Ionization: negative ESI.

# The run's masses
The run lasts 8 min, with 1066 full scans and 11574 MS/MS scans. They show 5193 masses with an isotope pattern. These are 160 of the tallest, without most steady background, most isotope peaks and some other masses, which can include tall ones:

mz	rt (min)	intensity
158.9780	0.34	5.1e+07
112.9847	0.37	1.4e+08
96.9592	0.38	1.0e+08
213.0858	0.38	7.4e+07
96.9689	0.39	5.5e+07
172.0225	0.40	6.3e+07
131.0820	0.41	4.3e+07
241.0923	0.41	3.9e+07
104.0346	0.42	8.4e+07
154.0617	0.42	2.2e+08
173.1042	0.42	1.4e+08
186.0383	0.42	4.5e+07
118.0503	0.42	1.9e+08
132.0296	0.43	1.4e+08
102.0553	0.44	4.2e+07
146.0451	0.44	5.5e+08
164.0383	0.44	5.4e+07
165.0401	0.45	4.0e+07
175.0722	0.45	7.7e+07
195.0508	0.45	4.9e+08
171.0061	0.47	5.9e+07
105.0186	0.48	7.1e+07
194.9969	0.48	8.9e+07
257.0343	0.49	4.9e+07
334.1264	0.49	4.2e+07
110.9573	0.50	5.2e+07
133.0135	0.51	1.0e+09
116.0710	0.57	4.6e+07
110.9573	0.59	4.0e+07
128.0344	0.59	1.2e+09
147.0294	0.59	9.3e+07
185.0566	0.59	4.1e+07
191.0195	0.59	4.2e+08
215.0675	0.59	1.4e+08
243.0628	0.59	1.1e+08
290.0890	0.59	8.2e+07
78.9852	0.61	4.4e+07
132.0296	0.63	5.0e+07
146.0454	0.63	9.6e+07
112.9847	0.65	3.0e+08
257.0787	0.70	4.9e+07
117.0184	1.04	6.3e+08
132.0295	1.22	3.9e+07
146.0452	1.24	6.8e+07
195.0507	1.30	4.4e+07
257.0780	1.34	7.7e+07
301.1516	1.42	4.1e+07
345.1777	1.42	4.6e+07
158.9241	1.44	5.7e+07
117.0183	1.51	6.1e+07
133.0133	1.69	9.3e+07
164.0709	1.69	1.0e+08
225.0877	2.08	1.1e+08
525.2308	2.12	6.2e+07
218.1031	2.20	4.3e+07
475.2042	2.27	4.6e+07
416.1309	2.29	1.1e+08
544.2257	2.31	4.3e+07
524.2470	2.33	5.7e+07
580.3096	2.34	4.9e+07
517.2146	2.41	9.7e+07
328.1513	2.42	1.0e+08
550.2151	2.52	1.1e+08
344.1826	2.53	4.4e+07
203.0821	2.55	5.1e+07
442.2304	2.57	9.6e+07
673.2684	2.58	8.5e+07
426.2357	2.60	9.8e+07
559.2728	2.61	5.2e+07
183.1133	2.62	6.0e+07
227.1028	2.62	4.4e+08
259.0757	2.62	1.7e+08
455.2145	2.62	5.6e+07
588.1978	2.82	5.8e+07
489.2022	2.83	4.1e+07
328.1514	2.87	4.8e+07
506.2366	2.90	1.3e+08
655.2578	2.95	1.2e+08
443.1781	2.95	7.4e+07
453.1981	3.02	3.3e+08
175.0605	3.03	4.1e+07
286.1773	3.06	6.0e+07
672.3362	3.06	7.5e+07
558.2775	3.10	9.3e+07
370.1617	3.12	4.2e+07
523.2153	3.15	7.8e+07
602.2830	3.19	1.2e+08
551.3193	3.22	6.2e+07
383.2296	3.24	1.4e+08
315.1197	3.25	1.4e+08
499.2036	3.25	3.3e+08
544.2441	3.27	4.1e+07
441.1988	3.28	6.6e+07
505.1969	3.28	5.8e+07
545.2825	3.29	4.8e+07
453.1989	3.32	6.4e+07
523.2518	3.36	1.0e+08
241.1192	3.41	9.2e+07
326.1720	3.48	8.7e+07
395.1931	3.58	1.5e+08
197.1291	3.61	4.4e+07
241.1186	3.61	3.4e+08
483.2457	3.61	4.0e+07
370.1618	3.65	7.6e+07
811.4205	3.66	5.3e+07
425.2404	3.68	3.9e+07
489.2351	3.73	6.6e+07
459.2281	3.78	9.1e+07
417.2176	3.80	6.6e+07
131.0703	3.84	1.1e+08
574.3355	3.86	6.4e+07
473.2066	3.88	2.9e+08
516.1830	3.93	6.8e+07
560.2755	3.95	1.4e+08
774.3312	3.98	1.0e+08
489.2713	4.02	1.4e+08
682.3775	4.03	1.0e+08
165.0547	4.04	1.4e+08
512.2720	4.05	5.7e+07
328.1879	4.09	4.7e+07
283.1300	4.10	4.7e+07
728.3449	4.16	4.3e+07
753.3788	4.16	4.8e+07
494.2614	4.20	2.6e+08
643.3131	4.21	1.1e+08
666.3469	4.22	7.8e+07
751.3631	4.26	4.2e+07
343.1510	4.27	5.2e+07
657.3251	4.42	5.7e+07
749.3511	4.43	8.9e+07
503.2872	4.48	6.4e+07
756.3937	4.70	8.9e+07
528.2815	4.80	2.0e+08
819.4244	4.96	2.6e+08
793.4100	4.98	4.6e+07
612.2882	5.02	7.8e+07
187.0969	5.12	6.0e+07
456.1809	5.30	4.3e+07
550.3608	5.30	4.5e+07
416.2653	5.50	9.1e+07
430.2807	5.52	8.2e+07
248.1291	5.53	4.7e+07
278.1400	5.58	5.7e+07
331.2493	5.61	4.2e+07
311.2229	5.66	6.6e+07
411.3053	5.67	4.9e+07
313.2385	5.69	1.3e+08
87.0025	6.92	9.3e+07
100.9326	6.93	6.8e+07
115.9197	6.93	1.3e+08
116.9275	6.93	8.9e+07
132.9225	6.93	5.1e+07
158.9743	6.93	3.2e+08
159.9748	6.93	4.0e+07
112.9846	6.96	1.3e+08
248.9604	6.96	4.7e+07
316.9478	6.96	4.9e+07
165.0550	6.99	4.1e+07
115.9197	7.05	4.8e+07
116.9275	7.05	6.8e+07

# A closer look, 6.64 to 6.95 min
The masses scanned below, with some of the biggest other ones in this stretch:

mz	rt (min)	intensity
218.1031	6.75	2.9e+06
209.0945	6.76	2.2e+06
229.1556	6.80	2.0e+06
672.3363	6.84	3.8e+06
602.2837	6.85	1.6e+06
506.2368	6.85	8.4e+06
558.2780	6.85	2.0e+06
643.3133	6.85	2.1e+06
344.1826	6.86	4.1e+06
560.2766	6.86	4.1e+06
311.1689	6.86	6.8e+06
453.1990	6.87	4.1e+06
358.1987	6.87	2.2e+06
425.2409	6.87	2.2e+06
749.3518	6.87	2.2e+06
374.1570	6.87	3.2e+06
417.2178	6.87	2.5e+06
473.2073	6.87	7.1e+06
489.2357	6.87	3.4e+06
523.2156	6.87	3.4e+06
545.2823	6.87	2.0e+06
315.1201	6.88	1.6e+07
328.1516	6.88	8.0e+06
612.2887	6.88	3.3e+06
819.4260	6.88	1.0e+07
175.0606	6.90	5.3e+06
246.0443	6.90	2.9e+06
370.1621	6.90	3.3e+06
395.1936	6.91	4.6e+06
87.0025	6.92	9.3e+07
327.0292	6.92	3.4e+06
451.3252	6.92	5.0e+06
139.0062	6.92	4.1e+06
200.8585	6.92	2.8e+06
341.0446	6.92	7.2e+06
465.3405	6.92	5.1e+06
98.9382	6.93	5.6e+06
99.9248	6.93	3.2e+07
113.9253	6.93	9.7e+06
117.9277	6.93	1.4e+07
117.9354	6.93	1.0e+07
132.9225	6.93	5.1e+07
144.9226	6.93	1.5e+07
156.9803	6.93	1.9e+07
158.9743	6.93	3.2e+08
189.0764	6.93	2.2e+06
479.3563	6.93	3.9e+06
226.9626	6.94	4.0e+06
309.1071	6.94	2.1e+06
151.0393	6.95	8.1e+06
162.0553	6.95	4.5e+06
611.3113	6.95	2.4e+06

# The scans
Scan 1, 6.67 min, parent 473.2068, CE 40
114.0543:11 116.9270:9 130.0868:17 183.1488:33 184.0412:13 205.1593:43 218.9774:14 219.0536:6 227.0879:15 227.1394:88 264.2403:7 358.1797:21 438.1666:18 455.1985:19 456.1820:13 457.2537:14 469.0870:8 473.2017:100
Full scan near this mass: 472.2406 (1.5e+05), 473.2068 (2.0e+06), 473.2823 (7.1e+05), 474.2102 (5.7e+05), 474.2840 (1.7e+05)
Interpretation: Probably not a sample metabolite as such: magnesium adduct ion, MgC18H33N4O9-. Estimated probability 0.51.

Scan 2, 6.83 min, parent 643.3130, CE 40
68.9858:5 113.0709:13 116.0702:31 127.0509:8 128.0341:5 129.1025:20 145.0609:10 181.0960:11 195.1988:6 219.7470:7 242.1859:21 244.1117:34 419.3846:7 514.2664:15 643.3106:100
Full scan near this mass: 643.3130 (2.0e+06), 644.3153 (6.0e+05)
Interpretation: Best ion formula, uncertain: C28H47N6O9S-. Estimated probability 0.65.
Peaks: 113.0709 = C5H9N2O-; 116.0702 = C5H10NO2-; 127.0509 = C5H7N2O2-; 128.0341 = C5H6NO3-; 129.1025 = C6H13N2O-; 145.0609 = C5H9N2O3-; 181.0960 = C9H13N2O2-; 242.1859 = C12H24N3O2-; 514.2664 = C23H40N5O6S-; 643.3106 = C28H47N6O9S- (precursor)
Ranked candidates for C28H48N6O9S [M-H]-: CCC(C)C(NC(=O)C(CCSC)NC(=O)C1CCCN1C(=O)C(N)CCC(=O)O)C(=O)NCC(=O)NC(C(=O)O)C(C)C: 11%; other: 89%

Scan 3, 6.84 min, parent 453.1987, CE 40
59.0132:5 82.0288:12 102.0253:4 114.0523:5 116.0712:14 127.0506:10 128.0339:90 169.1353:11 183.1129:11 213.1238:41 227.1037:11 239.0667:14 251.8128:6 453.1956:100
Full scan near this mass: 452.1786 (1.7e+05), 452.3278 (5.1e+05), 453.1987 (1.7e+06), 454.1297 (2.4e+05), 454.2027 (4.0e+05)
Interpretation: Probably not a sample metabolite as such: magnesium adduct ion, MgC18H36NO8Cl-. Estimated probability 0.52.

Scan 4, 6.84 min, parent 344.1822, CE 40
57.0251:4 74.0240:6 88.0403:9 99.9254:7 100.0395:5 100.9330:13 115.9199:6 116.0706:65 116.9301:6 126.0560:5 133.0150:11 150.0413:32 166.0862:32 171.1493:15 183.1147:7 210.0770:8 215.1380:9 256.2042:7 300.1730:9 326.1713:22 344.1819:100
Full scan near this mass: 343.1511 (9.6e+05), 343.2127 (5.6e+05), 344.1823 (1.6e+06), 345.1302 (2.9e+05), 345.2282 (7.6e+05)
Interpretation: Tentatively Glu-Val-Val, CC(C)C(NC(=O)C(NC(=O)C(N)CCC(=O)O)C(C)C)C(=O)O or a related isomer (C15H27N3O6, [M-H]-). Estimated probability 0.51.
Peaks: 74.0240 = C2H4NO2-; 88.0403 = C3H6NO2-; 100.0395 = C4H6NO2-; 116.0706 = C5H10NO2-; 126.0560 = C6H8NO2-; 166.0862 = C9H12NO2-; 171.1493 = C9H19N2O-; 183.1147 = C14H15-; 210.0770 = C10H12NO4-; 215.1380 = C10H19N2O3-; 326.1713 = C15H24N3O5-; 344.1819 = C15H26N3O6- (precursor)
Ranked candidates for C15H27N3O6 [M-H]-: Glu-Val-Val, CC(C)C(NC(=O)C(NC(=O)C(N)CCC(=O)O)C(C)C)C(=O)O: 18%; other: 82%

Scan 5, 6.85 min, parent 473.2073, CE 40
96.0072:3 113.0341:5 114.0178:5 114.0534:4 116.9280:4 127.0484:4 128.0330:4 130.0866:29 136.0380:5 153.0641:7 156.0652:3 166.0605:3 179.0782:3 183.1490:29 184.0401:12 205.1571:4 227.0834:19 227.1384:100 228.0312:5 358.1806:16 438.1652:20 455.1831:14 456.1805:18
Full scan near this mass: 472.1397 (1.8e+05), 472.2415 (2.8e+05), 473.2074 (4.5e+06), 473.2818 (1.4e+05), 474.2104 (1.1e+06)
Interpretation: Probably not a sample metabolite as such: magnesium adduct ion, MgC18H33N4O9-. Estimated probability 0.51.

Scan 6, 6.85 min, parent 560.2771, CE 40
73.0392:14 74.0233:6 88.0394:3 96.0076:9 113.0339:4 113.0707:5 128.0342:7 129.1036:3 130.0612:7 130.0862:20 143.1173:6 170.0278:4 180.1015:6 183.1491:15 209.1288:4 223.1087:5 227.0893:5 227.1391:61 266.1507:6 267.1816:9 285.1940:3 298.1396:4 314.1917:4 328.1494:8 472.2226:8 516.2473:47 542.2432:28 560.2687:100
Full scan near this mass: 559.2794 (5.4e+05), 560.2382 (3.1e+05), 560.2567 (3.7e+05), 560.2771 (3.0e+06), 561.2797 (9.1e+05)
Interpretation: Best ion formula, uncertain: C24H42N5O8S-. Estimated probability 0.73.
Peaks: 73.0392 = C2H5N2O-; 74.0233 = C2H4NO2-; 88.0394 = C3H6NO2-; 96.0076 = C4H2NO2-; 113.0339 = C4H5N2O2-; 113.0707 = C5H9N2O-; 128.0342 = C5H6NO3-; 130.0612 = C4H8N3O2-; 130.0862 = C6H12NO2-; 143.1173 = C7H15N2O-; 180.1015 = C10H14NO2-; 183.1491 = C10H19N2O-; 209.1288 = C11H17N2O2-; 227.1391 = C11H19N2O3-; 285.1940 = C18H25N2O-; 472.2226 = C20H34N5O6S-; 516.2473 = C22H38N5O7S-; 560.2687 = C24H42N5O8S- (precursor)

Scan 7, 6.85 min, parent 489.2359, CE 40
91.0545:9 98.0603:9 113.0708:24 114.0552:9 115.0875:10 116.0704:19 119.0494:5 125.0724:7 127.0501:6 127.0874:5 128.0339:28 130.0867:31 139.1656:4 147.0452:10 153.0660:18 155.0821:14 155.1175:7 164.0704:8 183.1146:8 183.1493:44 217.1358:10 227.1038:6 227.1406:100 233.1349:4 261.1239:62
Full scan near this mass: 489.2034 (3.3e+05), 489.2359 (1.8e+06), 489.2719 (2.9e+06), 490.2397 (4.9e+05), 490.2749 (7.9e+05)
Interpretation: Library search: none. Formula candidates: C22H38N2O8P- 0.27. By mass alone: 128.0339 C5H6NO3-, 127.0874 C6H11N2O-, 116.0704 C5H10NO2-, 115.0875 C5H11N2O-, 114.0552 C5H8NO2-, 113.0708 C5H9N2O-, 91.0545 C7H7-. The spectrum may be mixed.

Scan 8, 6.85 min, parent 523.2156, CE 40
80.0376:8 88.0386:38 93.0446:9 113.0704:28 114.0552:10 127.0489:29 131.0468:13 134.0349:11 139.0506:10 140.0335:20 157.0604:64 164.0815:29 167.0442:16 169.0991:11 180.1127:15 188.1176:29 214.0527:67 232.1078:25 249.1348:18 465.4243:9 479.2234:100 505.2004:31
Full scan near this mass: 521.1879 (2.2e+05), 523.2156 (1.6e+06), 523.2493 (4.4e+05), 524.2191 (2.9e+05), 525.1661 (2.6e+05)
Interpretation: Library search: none. No formula scored well. Precursor loses H2O to 505.2004, CO2 to 479.2234. By mass alone: 114.0552 C5H8NO2-, 88.0386 C3H6NO2-.

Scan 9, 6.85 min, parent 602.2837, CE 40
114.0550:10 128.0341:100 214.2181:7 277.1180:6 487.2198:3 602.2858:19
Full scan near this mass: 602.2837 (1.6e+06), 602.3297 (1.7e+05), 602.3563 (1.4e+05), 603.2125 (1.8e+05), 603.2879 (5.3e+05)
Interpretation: Ion C29H40N5O9-, likely [M-H]- of C29H41N5O9; structure open. Estimated probability 0.99.
Peaks: 114.0550 = C5H8NO2-; 128.0341 = C5H6NO3-; 277.1180 = C14H17N2O4-

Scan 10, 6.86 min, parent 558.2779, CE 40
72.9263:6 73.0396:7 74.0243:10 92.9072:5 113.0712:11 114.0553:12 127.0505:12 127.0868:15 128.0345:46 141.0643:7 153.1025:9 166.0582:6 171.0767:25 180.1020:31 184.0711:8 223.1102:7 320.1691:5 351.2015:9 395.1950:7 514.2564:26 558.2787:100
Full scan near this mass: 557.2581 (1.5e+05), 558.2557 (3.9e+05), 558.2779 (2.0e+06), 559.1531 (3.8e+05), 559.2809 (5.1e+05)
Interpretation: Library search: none. No formula scored well. By mass alone: 128.0345 C5H6NO3-, 114.0553 C5H8NO2-, 113.0712 C5H9N2O-, 74.0243 C2H4NO2-, 73.0396 C2H5N2O-.

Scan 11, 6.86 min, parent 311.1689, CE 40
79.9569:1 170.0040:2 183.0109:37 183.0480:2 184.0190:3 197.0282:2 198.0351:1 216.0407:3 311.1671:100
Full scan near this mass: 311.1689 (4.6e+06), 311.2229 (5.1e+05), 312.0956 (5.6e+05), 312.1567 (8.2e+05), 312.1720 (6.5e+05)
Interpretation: Ion C17H27O3S-, likely [M-H]- of C17H28O3S; structure open. Estimated probability 0.99. Likely class: Benzene and substituted derivatives.
Peaks: 183.0109 = C8H7O3S-; 183.0480 = C9H11O2S-; 311.1671 = C17H27O3S- (precursor)
Ranked candidates for C17H28O3S [M-H]-: 4-undecan-3-ylbenzenesulfonic acid, CCCCCCCCC(CC)c1ccc(S(=O)(=O)O)cc1: 13%; 4-undecan-6-ylbenzenesulfonic acid, CCCCCC(CCCCC)c1ccc(S(=O)(=O)O)cc1: 11%; C11-LAS, CCCCCCC(CCCC)c1ccc(S(=O)(=O)O)cc1: 7%; 4-undecan-2-ylbenzenesulfonic acid, CCCCCCCCCC(C)c1ccc(S(=O)(=O)O)cc1: 7%; other: 62%

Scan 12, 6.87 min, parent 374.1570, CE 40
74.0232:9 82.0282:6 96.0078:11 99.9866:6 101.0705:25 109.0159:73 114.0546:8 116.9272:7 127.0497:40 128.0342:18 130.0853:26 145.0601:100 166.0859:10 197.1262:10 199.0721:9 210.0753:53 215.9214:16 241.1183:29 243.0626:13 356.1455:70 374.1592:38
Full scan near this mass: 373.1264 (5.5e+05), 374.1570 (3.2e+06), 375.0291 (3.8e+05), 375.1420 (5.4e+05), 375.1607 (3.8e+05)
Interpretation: The ion is C15H24N3O8-. Estimated probability 1.00. Likely class: Polypeptides.
Peaks: 74.0232 = C2H4NO2-; 82.0282 = C4H4NO-; 96.0078 = C4H2NO2-; 101.0705 = C4H9N2O-; 114.0546 = C5H8NO2-; 127.0497 = C5H7N2O2-; 128.0342 = C5H6NO3-; 130.0853 = C6H12NO2-; 145.0601 = C5H9N2O3-; 166.0859 = C9H12NO2-; 197.1262 = C10H17N2O2-; 199.0721 = C8H11N2O4-; 210.0753 = C10H12NO4-; 241.1183 = C11H17N2O4-; 356.1455 = C15H22N3O7-

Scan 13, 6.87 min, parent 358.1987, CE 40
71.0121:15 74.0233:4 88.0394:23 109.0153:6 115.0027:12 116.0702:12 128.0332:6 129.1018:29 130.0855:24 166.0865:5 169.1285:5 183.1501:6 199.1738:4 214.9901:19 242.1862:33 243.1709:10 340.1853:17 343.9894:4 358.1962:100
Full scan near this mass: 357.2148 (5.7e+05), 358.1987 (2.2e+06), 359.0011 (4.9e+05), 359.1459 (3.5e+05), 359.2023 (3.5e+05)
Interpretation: Best ion formula, uncertain: C16H28N3O6-. Estimated probability 0.58.
Peaks: 74.0233 = C2H4NO2-; 88.0394 = C3H6NO2-; 115.0027 = C4H3O4-; 116.0702 = C5H10NO2-; 128.0332 = C5H6NO3-; 129.1018 = C6H13N2O-; 130.0855 = C6H12NO2-; 166.0865 = C9H12NO2-; 183.1501 = C10H19N2O-; 242.1862 = C12H24N3O2-; 243.1709 = C12H23N2O3-; 340.1853 = C16H26N3O5-; 358.1962 = C16H28N3O6- (precursor)

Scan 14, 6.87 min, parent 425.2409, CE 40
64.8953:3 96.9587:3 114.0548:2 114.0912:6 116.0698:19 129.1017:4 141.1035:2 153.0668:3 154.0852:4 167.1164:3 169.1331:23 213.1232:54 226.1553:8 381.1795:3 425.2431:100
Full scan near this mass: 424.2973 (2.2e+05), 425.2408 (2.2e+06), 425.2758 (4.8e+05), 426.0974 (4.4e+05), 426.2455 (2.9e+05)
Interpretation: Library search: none. Formula candidates: C20H33N4O6- 0.11. By mass alone: 116.0698 C5H10NO2-.

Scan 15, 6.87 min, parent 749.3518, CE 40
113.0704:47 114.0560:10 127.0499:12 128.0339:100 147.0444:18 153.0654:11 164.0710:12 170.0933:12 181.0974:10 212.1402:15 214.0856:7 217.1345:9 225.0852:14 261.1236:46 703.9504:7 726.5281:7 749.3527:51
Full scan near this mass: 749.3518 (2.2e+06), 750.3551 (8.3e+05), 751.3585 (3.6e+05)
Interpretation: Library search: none. No formula scored well. By mass alone: 128.0339 C5H6NO3-, 114.0560 C5H8NO2-.

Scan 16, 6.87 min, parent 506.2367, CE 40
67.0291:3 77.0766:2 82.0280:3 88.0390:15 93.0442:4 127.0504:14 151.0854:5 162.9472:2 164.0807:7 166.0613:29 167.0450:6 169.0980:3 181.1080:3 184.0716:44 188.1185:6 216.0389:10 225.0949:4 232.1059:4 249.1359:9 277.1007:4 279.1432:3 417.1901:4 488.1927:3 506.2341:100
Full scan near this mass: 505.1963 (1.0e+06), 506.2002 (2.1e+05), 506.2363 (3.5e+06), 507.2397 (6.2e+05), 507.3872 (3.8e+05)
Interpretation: Best ion formula, uncertain: C22H32N7O7-. Estimated probability 0.81.
Peaks: 67.0291 = C3H3N2-; 88.0390 = C3H6NO2-; 93.0442 = C5H5N2-; 127.0504 = C5H7N2O2-; 151.0854 = C8H11N2O-; 164.0807 = C8H10N3O-; 166.0613 = C7H8N3O2-; 167.0450 = C7H7N2O3-; 169.0980 = C8H13N2O2-; 184.0716 = C7H10N3O3-; 188.1185 = C11H14N3-; 216.0389 = C10H6N3O3-; 249.1359 = C17H17N2-; 506.2341 = C22H32N7O7- (precursor)

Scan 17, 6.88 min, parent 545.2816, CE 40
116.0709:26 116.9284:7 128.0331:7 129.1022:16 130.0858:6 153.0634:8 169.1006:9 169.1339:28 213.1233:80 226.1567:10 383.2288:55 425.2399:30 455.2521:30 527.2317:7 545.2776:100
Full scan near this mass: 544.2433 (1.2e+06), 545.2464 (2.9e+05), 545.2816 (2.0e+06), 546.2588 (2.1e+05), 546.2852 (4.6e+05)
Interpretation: Ion C24H41N4O10-, likely [M-H]- of C24H42N4O10; structure open. Estimated probability 0.89.
Peaks: 116.0709 = C5H10NO2-; 129.1022 = C6H13N2O-; 130.0858 = C6H12NO2-; 169.1006 = C13H13-; 169.1339 = C9H17N2O-; 213.1233 = C10H17N2O3-; 226.1567 = C16H20N-; 425.2399 = C20H33N4O6-; 545.2776 = C24H41N4O10- (precursor)

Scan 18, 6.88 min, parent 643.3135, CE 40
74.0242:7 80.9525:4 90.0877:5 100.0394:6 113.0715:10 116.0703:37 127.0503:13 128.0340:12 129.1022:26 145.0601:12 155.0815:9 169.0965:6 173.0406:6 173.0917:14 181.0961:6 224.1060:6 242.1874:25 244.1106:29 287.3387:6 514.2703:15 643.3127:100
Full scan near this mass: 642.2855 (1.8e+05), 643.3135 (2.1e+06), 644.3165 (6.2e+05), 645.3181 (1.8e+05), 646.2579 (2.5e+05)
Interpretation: Best ion formula, uncertain: C28H47N6O9S-. Estimated probability 0.65.
Peaks: 74.0242 = C2H4NO2-; 100.0394 = C4H6NO2-; 113.0715 = C5H9N2O-; 116.0703 = C5H10NO2-; 127.0503 = C5H7N2O2-; 128.0340 = C5H6NO3-; 129.1022 = C6H13N2O-; 145.0601 = C5H9N2O3-; 155.0815 = C7H11N2O2-; 169.0965 = C8H13N2O2-; 173.0917 = C7H13N2O3-; 181.0961 = C9H13N2O2-; 242.1874 = C17H24N-; 643.3127 = C28H47N6O9S- (precursor)
Ranked candidates for C28H48N6O9S [M-H]-: CCC(C)C(NC(=O)C(CCSC)NC(=O)C1CCCN1C(=O)C(N)CCC(=O)O)C(=O)NCC(=O)NC(C(=O)O)C(C)C: 11%; other: 89%

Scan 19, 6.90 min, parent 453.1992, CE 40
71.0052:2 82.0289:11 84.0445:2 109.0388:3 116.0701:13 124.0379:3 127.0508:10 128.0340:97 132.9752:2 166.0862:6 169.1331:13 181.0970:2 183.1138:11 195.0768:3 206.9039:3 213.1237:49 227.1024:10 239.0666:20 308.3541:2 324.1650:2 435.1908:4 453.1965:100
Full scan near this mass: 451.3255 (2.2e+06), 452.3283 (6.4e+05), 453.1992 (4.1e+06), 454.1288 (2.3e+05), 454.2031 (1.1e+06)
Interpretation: Probably not a sample metabolite as such: magnesium adduct ion, MgC18H36NO8Cl-. Estimated probability 0.52.

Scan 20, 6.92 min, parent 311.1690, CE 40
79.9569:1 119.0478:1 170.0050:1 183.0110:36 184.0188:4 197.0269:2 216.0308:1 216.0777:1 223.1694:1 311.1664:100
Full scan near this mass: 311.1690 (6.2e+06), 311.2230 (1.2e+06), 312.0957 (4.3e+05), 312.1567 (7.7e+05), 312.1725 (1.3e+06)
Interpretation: Ion C17H27O3S-, likely [M-H]- of C17H28O3S; structure open. Estimated probability 0.99. Likely class: Benzene and substituted derivatives.
Peaks: 183.0110 = C8H7O3S-; 197.0269 = C9H9O3S-; 311.1664 = C17H27O3S- (precursor)
Ranked candidates for C17H28O3S [M-H]-: 4-undecan-3-ylbenzenesulfonic acid, CCCCCCCCC(CC)c1ccc(S(=O)(=O)O)cc1: 13%; 4-undecan-6-ylbenzenesulfonic acid, CCCCCC(CCCCC)c1ccc(S(=O)(=O)O)cc1: 11%; C11-LAS, CCCCCCC(CCCC)c1ccc(S(=O)(=O)O)cc1: 7%; 4-undecan-2-ylbenzenesulfonic acid, CCCCCCCCCC(C)c1ccc(S(=O)(=O)O)cc1: 7%; other: 62%

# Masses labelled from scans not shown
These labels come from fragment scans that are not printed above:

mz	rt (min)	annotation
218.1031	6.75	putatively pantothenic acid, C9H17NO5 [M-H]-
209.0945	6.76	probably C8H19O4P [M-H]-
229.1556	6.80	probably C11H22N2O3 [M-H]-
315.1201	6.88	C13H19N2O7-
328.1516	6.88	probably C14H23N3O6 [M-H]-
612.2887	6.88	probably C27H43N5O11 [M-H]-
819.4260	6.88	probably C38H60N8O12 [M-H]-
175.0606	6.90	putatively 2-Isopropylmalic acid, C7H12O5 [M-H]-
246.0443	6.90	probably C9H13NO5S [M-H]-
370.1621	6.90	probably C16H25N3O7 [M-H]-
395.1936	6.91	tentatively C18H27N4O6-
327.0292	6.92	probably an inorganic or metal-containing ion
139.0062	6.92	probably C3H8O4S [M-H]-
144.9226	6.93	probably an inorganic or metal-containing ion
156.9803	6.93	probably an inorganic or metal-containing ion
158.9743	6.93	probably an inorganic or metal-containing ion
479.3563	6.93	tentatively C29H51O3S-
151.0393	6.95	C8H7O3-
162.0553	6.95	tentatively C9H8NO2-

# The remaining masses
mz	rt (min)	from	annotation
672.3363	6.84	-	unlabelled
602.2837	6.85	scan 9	probably C29H41N5O9 [M-H]-
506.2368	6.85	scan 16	tentatively C22H32N7O7-
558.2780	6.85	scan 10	unlabelled
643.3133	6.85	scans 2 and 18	tentatively C28H47N6O9S-
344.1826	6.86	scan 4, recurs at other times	tentatively Glu-Val-Val or an isomer, C15H27N3O6 [M-H]- (perhaps background, or a peak's tail)
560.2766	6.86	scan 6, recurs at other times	tentatively C24H42N5O8S- (perhaps background, or a peak's tail)
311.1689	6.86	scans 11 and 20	probably C17H28O3S [M-H]-
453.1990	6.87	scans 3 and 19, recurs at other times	probably a magnesium adduct ion (perhaps background, or a peak's tail)
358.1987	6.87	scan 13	tentatively C16H28N3O6-
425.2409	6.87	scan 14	unlabelled
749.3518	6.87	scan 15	unlabelled
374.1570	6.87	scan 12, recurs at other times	C15H24N3O8- (perhaps background, or a peak's tail)
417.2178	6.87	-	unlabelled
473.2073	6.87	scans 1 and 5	probably a magnesium adduct ion
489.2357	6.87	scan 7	unlabelled
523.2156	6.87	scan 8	unlabelled
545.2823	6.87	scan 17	probably C24H42N4O10 [M-H]-
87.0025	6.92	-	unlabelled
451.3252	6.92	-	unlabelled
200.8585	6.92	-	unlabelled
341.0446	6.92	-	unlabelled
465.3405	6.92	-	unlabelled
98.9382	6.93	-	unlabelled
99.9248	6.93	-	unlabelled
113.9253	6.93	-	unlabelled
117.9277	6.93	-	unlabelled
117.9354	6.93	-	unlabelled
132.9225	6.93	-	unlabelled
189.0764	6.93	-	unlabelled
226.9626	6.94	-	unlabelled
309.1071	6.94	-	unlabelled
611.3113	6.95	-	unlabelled